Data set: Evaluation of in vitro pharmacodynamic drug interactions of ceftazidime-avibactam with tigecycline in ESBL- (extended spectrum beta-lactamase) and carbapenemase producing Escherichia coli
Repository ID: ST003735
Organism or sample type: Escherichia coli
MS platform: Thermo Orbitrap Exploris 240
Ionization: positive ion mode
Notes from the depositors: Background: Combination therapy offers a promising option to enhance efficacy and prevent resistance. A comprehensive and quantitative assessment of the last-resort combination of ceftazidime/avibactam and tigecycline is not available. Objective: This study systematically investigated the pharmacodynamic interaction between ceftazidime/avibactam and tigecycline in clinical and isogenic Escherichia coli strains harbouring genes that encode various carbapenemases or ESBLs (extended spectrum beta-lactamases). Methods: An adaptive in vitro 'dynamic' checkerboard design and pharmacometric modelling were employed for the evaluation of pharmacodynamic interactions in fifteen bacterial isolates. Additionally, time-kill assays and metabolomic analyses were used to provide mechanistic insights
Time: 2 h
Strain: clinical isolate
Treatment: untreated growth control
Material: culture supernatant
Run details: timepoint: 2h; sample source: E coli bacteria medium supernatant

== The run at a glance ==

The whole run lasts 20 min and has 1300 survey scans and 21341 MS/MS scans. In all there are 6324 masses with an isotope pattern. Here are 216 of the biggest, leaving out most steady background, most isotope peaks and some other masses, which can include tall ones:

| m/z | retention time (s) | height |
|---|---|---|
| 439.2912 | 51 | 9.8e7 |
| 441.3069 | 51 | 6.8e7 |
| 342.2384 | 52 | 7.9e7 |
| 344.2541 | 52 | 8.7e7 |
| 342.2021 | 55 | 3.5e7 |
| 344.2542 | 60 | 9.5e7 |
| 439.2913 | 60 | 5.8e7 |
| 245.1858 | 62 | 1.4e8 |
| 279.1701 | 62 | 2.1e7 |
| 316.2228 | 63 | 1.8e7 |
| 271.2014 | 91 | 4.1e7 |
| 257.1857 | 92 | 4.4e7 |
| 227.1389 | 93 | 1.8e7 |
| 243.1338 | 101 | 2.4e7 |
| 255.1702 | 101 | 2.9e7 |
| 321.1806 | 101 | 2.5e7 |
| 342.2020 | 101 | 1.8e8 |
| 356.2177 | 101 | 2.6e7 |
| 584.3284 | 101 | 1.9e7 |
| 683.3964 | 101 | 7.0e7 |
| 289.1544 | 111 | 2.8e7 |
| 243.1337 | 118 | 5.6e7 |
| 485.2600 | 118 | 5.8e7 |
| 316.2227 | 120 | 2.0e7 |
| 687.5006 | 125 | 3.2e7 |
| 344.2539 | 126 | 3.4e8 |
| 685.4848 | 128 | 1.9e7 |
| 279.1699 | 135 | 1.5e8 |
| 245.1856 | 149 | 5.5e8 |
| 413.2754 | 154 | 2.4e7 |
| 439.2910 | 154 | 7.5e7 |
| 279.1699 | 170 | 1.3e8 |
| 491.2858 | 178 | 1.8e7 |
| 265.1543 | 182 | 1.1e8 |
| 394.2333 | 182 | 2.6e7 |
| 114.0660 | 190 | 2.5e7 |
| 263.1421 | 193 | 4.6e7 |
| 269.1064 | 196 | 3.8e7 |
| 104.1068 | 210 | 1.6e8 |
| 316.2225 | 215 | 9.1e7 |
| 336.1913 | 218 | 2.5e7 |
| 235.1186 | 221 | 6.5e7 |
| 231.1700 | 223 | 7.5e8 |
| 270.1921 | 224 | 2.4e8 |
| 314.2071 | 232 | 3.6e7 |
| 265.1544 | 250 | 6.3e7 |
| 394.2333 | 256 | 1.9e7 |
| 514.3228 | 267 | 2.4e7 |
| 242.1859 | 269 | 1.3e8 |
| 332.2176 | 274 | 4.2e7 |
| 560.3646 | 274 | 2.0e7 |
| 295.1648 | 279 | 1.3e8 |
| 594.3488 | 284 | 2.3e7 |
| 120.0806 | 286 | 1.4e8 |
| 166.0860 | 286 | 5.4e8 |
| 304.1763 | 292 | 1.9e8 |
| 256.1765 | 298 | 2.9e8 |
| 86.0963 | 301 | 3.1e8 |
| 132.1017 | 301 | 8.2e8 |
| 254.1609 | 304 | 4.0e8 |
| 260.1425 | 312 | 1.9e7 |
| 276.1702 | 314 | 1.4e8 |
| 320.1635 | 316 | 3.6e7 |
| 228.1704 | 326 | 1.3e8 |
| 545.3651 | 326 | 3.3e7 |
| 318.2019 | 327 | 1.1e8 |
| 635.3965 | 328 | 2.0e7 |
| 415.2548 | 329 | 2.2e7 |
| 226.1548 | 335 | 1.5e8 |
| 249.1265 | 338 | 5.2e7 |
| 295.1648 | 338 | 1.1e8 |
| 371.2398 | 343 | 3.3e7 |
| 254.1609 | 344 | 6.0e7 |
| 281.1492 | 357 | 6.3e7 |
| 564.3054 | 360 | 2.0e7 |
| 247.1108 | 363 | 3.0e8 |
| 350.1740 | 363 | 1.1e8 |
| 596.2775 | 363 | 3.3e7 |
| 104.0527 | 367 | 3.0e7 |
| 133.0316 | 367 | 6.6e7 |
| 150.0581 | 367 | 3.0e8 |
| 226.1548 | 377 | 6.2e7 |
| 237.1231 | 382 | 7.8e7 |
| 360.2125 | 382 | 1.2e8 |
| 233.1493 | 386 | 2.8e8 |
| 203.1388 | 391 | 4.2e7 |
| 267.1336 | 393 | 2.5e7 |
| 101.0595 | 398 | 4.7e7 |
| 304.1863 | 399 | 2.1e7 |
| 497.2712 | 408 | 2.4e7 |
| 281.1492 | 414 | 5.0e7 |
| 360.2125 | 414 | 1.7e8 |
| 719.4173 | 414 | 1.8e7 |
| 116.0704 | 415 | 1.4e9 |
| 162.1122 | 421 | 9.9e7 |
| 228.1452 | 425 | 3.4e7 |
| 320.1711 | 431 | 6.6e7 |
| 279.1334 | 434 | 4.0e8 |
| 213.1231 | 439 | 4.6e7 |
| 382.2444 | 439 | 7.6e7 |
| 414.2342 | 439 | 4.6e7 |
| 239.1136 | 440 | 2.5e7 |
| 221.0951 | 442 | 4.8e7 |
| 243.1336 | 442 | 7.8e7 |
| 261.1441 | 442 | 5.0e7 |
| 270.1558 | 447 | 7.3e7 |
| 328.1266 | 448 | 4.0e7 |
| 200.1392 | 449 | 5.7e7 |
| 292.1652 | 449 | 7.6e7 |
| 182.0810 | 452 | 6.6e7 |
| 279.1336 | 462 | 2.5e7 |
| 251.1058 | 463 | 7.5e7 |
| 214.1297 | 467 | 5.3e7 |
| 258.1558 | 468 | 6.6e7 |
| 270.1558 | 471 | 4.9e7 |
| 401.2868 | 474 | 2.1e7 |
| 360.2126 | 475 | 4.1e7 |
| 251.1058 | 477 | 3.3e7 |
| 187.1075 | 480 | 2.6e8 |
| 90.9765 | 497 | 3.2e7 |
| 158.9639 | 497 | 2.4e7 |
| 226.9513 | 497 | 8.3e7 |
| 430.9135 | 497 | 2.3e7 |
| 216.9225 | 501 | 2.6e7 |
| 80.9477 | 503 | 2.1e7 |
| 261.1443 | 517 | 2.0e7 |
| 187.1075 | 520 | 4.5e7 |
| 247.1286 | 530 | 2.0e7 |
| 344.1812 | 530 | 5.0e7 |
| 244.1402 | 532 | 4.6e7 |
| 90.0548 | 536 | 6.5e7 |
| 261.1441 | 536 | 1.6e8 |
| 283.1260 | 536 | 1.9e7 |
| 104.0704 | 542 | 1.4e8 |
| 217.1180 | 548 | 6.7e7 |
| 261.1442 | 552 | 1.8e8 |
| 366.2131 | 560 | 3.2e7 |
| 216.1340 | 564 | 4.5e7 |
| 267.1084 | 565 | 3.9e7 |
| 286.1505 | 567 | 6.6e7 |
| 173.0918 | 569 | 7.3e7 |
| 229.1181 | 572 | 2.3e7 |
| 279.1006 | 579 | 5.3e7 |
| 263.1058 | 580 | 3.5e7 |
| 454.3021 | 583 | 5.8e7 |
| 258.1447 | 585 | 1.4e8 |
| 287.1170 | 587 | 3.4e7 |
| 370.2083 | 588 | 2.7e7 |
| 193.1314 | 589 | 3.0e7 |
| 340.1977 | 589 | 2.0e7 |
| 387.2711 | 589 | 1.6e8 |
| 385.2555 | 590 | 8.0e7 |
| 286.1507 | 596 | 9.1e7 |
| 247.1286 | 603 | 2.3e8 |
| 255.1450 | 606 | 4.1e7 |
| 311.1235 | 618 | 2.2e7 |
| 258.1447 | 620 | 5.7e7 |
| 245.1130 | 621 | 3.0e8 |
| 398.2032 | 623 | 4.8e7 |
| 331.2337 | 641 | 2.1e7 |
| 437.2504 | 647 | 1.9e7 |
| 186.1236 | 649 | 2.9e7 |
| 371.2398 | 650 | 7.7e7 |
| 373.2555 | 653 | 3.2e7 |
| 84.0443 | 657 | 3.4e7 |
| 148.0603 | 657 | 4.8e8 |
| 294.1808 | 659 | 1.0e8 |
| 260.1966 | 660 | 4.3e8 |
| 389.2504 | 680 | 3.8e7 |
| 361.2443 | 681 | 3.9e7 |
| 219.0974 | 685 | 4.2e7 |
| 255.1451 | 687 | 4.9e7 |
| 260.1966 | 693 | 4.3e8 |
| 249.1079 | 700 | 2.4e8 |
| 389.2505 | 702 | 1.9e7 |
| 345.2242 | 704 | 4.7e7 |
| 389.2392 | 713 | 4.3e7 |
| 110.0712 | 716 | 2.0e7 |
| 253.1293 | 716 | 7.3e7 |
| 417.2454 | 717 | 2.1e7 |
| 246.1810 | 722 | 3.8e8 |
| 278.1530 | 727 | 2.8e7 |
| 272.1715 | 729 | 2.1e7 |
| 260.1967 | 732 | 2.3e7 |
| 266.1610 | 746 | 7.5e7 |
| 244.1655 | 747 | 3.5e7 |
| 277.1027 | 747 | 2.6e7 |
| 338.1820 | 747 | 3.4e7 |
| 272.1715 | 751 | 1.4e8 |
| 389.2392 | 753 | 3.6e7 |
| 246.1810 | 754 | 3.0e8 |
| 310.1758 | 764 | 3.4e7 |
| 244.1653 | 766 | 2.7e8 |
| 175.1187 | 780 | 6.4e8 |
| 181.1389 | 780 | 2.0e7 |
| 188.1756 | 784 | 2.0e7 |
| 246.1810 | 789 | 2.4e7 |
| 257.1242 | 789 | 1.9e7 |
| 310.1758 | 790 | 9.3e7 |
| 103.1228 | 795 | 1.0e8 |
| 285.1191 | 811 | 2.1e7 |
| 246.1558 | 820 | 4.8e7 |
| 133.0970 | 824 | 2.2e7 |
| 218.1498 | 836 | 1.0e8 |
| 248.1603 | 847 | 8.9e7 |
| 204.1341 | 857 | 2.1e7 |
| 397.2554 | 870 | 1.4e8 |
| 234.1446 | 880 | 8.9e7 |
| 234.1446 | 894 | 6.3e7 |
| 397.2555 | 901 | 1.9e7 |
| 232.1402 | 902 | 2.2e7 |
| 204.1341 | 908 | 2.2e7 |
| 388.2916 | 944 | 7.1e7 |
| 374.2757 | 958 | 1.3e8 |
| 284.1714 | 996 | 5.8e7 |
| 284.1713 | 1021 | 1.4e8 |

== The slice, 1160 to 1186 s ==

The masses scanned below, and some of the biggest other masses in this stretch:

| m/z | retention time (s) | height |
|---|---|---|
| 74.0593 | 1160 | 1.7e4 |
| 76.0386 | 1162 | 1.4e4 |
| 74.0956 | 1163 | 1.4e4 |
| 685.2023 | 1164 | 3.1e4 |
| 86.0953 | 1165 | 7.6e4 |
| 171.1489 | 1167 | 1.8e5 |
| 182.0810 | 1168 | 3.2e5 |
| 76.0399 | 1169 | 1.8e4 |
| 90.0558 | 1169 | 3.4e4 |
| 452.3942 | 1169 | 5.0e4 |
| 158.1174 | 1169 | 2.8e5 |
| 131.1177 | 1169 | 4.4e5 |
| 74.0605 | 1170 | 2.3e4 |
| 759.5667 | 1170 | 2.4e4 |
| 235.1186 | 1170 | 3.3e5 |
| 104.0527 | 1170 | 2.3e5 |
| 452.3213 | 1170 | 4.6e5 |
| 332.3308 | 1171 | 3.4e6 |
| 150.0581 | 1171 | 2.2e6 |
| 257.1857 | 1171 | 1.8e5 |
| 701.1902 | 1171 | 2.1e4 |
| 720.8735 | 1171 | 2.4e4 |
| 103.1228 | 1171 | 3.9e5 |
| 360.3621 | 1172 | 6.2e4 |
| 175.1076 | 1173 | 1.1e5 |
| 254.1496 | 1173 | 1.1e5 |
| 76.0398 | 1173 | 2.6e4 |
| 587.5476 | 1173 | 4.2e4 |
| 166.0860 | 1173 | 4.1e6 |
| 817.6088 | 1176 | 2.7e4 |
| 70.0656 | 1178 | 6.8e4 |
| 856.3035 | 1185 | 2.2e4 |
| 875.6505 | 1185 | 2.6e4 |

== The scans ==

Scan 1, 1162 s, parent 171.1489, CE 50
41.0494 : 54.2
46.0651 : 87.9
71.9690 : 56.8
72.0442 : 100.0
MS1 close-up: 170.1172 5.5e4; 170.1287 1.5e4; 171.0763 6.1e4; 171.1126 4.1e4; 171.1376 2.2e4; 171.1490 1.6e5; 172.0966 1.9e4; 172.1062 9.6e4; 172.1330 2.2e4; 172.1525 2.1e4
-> Likely formula C9H18N2O ([M+H]+, ion C9H19N2O+). Confidence 0.78.
Peaks:
  m/z 46.0651 C2H8N+
  m/z 72.0442 C3H6NO+

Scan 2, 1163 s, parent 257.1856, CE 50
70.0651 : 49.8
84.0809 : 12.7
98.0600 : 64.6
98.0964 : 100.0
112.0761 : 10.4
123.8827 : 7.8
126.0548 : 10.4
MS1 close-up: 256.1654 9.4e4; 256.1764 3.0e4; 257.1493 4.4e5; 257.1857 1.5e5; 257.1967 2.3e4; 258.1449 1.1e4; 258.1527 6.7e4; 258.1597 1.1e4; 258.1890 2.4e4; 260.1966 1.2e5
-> Best ion formula, uncertain: C13H25N2O3+. Confidence 0.83. The spectrum may be mixed.
Peaks:
  m/z 70.0651 C4H8N+
  m/z 84.0809 C5H10N+
  m/z 98.0600 C5H8NO+
  m/z 98.0964 C6H12N+
  m/z 112.0761 C6H10NO+
  m/z 126.0548 C6H8NO2+

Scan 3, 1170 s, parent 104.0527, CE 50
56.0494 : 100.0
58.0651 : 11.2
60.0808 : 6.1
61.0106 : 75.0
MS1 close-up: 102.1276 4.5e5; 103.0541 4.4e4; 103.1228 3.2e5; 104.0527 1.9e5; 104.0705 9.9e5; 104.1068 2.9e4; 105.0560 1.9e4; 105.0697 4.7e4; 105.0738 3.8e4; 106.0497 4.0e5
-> Likely formula C4H9NS ([M+H]+, ion C4H10NS+). Confidence 0.94.
Peaks:
  m/z 56.0494 C3H6N+
  m/z 58.0651 C3H8N+
  m/z 60.0808 C3H10N+
  m/z 61.0106 C2H5S+
Possible structures for C4H9NS [M+H]+ (probability):
  CSCCC=N (in silico), p=0.17
  1-(methylsulfanylmethyl)aziridine, CSCN1CC1, p=0.10
  N-(methylsulfanylmethyl)ethenamine, C=CNCSC, p=0.05
  not listed, p=0.68

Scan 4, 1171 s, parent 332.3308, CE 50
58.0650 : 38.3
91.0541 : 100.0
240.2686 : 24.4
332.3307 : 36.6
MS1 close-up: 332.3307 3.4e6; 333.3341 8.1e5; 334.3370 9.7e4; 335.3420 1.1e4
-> [M]+ of C23H42N: Benzyl-dimethyl-tetradecylammonium, CCCCCCCCCCCCCC[N+](C)(C)Cc1ccccc1, or an isomer much like it. Confidence 0.97.
Peaks:
  m/z 58.0650 C3H8N+
  m/z 91.0541 C7H7+
  m/z 240.2686 C16H34N+
  m/z 332.3307 C23H42N+ precursor

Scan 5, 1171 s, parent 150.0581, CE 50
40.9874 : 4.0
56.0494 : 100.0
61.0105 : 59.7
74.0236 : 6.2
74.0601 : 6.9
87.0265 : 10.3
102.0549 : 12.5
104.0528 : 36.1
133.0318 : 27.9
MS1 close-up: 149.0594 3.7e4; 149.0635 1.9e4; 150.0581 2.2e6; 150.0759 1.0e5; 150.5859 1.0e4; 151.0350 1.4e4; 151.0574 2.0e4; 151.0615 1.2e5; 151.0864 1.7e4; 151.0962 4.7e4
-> [M+H]+ of Methionine (C5H11NO2S); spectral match. CSCCC(N)C(=O)O.
Peaks:
  m/z 56.0494 C3H6N+
  m/z 61.0105 C2H5S+
  m/z 74.0236 C2H4NO2+
  m/z 74.0601 C3H8NO+
  m/z 87.0265 C4H7S+
  m/z 102.0549 C4H8NO2+
  m/z 104.0528 C4H10NS+
  m/z 133.0318 C5H9O2S+

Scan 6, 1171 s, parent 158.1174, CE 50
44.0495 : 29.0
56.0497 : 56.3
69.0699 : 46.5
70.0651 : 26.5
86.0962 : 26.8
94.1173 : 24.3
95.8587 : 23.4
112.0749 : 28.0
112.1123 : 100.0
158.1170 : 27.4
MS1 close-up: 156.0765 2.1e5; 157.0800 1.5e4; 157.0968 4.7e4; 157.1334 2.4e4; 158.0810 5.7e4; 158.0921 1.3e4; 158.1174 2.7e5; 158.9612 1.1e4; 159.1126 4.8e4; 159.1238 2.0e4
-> Likely formula C8H15NO2 ([M+H]+, ion C8H16NO2+). Confidence 0.84. Likely class: Carboxylic acids and derivatives.
Peaks:
  m/z 44.0495 C2H6N+
  m/z 56.0497 C3H6N+
  m/z 69.0699 C5H9+
  m/z 70.0651 C4H8N+
  m/z 86.0962 C5H12N+
  m/z 112.0749 C6H10NO+
  m/z 112.1123 C7H14N+
  m/z 158.1170 C8H16NO2+ precursor
Possible structures for C8H15NO2 [M+H]+ (probability):
  2-(ethenylamino)-4-methylpentanoic acid, C=CNC(CC(C)C)C(=O)O, p=0.18
  2-methyl-4-(2-methylpropyl)-1,3-oxazolidin-5-one, CC(C)CC1NC(C)OC1=O, p=0.09
  2-(pentylideneamino)propanoic acid, CCCCC=NC(C)C(=O)O, p=0.06
  C=CNC(C(=O)O)C(C)CC (in silico), p=0.05
  not listed, p=0.62

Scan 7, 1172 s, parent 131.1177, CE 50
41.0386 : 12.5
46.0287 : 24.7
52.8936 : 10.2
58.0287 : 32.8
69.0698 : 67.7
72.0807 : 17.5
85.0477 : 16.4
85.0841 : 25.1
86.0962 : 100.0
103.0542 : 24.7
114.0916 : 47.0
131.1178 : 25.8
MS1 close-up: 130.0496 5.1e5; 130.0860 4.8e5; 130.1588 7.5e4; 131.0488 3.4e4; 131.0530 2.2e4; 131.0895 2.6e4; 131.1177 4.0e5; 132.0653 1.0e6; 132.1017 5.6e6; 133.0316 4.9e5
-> Likely formula C6H14N2O ([M+H]+, ion C6H15N2O+). Confidence 0.97. Likely class: Carboxylic acids and derivatives.
Peaks:
  m/z 41.0386 C3H5+
  m/z 46.0287 CH4NO+
  m/z 58.0287 C2H4NO+
  m/z 69.0698 C5H9+
  m/z 72.0807 C4H10N+
  m/z 86.0962 C5H12N+
  m/z 114.0916 C6H12NO+
  m/z 131.1178 C6H15N2O+ precursor
Possible structures for C6H14N2O [M+H]+ (probability):
  N-(5-aminopentyl)formamide, NCCCCCNC=O, p=0.45
  not listed, p=0.55

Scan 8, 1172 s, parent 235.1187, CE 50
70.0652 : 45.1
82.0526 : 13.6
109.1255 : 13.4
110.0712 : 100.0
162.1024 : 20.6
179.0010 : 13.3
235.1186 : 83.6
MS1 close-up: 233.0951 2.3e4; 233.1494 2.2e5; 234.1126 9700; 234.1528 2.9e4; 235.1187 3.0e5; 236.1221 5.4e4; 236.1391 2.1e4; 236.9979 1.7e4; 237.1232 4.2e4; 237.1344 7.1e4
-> Composition C11H15N4O2+; not identified further. Confidence 1.00. Likely class: Carboxylic acids and derivatives.
Peaks:
  m/z 70.0652 C4H8N+
  m/z 110.0712 C5H8N3+
  m/z 162.1024 C9H12N3+
  m/z 235.1186 C11H15N4O2+ precursor

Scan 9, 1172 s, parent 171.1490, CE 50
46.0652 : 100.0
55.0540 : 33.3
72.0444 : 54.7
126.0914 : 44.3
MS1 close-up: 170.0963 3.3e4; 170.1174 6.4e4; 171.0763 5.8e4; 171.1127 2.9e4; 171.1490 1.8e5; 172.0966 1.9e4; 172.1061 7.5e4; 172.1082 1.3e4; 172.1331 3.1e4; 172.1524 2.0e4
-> Likely formula C9H18N2O ([M+H]+, ion C9H19N2O+). Confidence 0.94.
Peaks:
  m/z 46.0652 C2H8N+
  m/z 55.0540 C4H7+
  m/z 72.0444 C3H6NO+
  m/z 126.0914 C7H12NO+

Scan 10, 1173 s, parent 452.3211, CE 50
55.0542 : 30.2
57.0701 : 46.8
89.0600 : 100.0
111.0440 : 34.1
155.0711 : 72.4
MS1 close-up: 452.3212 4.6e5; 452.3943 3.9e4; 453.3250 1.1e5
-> [M+NH4]+ of C22H42O8: Bis[2-(2-butoxyethoxy)ethyl] hexandioate, CCCCOCCOCCOC(=O)CCCCC(=O)OCCOCCOCCCC, or an isomer much like it. Confidence 0.93.
Peaks:
  m/z 55.0542 C4H7+
  m/z 57.0701 C4H9+
  m/z 89.0600 C4H9O2+
  m/z 111.0440 C6H7O2+
  m/z 155.0711 C8H11O3+
Possible structures for C22H42O8 [M+NH4]+ (probability):
  Bis[2-(2-butoxyethoxy)ethyl] hexandioate, CCCCOCCOCCOC(=O)CCCCC(=O)OCCOCCOCCCC, p=0.46
  not listed, p=0.54

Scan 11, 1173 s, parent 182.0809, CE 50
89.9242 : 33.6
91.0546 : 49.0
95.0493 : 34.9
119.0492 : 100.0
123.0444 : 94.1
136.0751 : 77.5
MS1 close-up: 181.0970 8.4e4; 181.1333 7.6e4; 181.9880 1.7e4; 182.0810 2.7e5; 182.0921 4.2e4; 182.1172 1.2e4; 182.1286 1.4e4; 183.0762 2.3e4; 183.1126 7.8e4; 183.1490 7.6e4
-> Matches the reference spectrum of Tyrosine. Formula C9H11NO3, ion [M+H]+, structure c1cc(CC(N)C(=O)O)ccc1O.
Peaks:
  m/z 91.0546 C7H7+ benzyl/tropylium
  m/z 95.0493 C6H7O+ from *c1ccc(O)cc1
  m/z 119.0492 C8H7O+
  m/z 123.0444 C7H7O2+
  m/z 136.0751 C8H10NO+ tyrosine immonium

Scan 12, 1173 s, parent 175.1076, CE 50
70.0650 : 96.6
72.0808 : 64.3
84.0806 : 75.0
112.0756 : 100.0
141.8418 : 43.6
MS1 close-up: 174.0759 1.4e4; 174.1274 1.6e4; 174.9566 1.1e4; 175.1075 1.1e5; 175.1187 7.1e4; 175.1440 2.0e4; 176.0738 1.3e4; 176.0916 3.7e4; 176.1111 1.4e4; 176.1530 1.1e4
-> Composition C7H15N2O3+; not identified further. Confidence 0.99. Likely class: Carboxylic acids and derivatives.
Peaks:
  m/z 70.0650 C4H8N+
  m/z 72.0808 C4H10N+
  m/z 84.0806 C5H10N+
  m/z 112.0756 C6H10NO+
Possible structures for C7H14N2O3 [M+H]+ (probability):
  N-epsilon-Formyl-L-lysine, NC(CCCCNC=O)C(=O)O, p=0.20
  not listed, p=0.80

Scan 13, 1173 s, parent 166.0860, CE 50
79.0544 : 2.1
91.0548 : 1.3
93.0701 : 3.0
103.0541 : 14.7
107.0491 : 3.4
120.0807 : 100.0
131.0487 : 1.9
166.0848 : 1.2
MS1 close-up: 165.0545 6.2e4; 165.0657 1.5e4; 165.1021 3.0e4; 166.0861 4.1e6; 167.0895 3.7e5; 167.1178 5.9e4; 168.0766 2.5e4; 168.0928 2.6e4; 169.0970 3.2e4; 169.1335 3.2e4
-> Level 2: Phenylalanine | C9H11NO2 | [M+H]+ | NC(Cc1ccccc1)C(=O)O.
Peaks:
  m/z 79.0544 C6H7+
  m/z 91.0548 C7H7+
  m/z 93.0701 C7H9+
  m/z 103.0541 C8H7+
  m/z 107.0491 C7H7O+
  m/z 120.0807 C8H10N+
  m/z 131.0487 C9H7O+
  m/z 166.0848 C9H12NO2+ precursor

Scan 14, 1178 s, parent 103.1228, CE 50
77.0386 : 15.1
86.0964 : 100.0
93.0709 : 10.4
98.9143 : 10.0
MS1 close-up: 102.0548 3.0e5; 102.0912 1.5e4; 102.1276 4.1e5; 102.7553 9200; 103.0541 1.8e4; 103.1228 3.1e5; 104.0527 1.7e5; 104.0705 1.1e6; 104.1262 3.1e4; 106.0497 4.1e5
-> Likely formula C5H14N2 ([M+H]+, ion C5H15N2+). Confidence 0.77. Likely class: Organonitrogen compounds.
Peaks:
  m/z 86.0964 C5H12N+
Possible structures for C5H14N2 [M+H]+ (probability):
  Cadaverine, NCCCCCN, p=0.13
  Dimethylaminopropylamine, CN(C)CCCN, p=0.10
  N-Isopropylethylenediamine, CC(C)NCCN, p=0.06
  N'-methyl-N'-propan-2-ylmethanediamine, CC(C)N(C)CN, p=0.04
  not listed, p=0.67

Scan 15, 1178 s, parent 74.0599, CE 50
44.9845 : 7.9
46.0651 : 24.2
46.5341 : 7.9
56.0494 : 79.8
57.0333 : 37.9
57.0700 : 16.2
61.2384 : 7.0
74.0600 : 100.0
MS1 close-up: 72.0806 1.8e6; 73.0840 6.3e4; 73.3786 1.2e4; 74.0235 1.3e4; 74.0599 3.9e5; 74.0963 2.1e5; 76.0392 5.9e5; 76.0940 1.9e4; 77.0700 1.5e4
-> Likely formula C3H7NO ([M+H]+, ion C3H8NO+). Confidence 0.88.
Peaks:
  m/z 46.0651 C2H8N+
  m/z 56.0494 C3H6N+
  m/z 57.0333 C3H5O+
  m/z 74.0600 C3H8NO+ precursor
Possible structures for C3H7NO [M+H]+ (probability):
  Aminoacetone, CC(=O)CN, p=0.39
  Propanamide, CCC(N)=O, p=0.09
  2-aminoprop-2-en-1-ol, C=C(N)CO, p=0.03
  not listed, p=0.49

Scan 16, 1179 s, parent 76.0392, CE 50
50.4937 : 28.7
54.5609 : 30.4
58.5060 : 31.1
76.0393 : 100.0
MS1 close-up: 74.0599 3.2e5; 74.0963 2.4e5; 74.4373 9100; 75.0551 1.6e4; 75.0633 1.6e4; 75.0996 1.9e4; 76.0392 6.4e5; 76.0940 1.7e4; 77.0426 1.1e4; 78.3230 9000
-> Best ion formula, uncertain: C2H6NO2+. A better scan would help confirm this.

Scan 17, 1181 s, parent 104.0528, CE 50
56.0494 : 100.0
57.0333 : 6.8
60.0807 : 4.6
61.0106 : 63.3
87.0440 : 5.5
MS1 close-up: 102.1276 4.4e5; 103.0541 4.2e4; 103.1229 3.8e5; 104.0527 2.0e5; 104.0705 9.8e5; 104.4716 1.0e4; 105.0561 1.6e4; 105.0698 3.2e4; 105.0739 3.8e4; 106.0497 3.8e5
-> Composition C4H10NS+; not identified further. Possibly formed in the source. Confidence 1.00.
Peaks:
  m/z 56.0494 C3H6N+
  m/z 60.0807 C3H10N+
  m/z 61.0106 C2H5S+

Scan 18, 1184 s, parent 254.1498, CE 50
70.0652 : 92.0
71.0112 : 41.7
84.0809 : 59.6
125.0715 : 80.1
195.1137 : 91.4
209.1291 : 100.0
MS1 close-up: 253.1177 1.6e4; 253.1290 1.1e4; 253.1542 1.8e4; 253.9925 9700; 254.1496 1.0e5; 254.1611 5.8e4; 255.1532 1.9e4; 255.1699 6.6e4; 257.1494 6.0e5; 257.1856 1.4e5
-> Composition C12H20N3O3+; not identified further. Confidence 0.92. Likely class: Carboxylic acids and derivatives.
Peaks:
  m/z 70.0652 C4H8N+
  m/z 84.0809 C5H10N+
  m/z 125.0715 C6H9N2O+
  m/z 209.1291 C11H17N2O2+

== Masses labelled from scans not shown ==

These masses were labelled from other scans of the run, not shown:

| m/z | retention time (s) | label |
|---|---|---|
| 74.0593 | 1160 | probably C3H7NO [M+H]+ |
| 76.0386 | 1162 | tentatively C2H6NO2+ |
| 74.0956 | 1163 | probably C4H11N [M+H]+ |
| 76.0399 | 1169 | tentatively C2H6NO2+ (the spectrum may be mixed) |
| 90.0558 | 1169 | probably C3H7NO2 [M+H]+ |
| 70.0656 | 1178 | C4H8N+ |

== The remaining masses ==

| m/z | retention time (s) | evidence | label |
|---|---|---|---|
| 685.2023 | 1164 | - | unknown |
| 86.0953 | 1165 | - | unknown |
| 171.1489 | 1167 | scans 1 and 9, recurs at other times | probably C9H18N2O [M+H]+ (perhaps background, or a peak's tail) |
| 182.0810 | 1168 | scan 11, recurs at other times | putatively Tyrosine, C9H11NO3 [M+H]+ (perhaps background, or a peak's tail) |
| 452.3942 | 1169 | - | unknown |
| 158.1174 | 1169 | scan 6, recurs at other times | probably C8H15NO2 [M+H]+ (perhaps background, or a peak's tail) |
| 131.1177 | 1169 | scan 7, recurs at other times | probably C6H14N2O [M+H]+ (perhaps background, or a peak's tail) |
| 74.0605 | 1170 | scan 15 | probably C3H7NO [M+H]+ |
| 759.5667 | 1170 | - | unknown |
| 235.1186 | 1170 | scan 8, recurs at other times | C11H15N4O2+ (perhaps background, or a peak's tail) |
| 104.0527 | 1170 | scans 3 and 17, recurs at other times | probably C4H9NS [M+H]+ (perhaps background, or a peak's tail) |
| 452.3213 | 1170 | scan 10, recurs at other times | Bis[2-(2-butoxyethoxy)ethyl] hexandioate or an isomer, C22H42O8 [M+NH4]+, usually a lab contaminant (perhaps background, or a peak's tail) |
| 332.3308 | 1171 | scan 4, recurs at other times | Benzyl-dimethyl-tetradecylammonium or an isomer, C23H42N [M]+, usually a lab contaminant (perhaps background, or a peak's tail) |
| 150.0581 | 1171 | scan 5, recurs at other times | putatively Methionine, C5H11NO2S [M+H]+ (perhaps background, or a peak's tail) |
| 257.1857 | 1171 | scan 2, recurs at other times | tentatively C13H25N2O3+ (the spectrum may be mixed) (perhaps background, or a peak's tail) |
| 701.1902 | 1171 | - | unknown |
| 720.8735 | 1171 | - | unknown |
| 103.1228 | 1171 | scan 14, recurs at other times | probably C5H14N2 [M+H]+ (perhaps background, or a peak's tail) |
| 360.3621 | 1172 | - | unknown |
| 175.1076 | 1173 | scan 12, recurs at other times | C7H15N2O3+ (perhaps background, or a peak's tail) |
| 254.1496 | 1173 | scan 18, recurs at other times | C12H20N3O3+ (perhaps background, or a peak's tail) |
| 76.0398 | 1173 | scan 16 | tentatively C2H6NO2+ |
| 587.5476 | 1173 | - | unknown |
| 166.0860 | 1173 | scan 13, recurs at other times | putatively Phenylalanine, C9H11NO2 [M+H]+ (perhaps background, or a peak's tail) |
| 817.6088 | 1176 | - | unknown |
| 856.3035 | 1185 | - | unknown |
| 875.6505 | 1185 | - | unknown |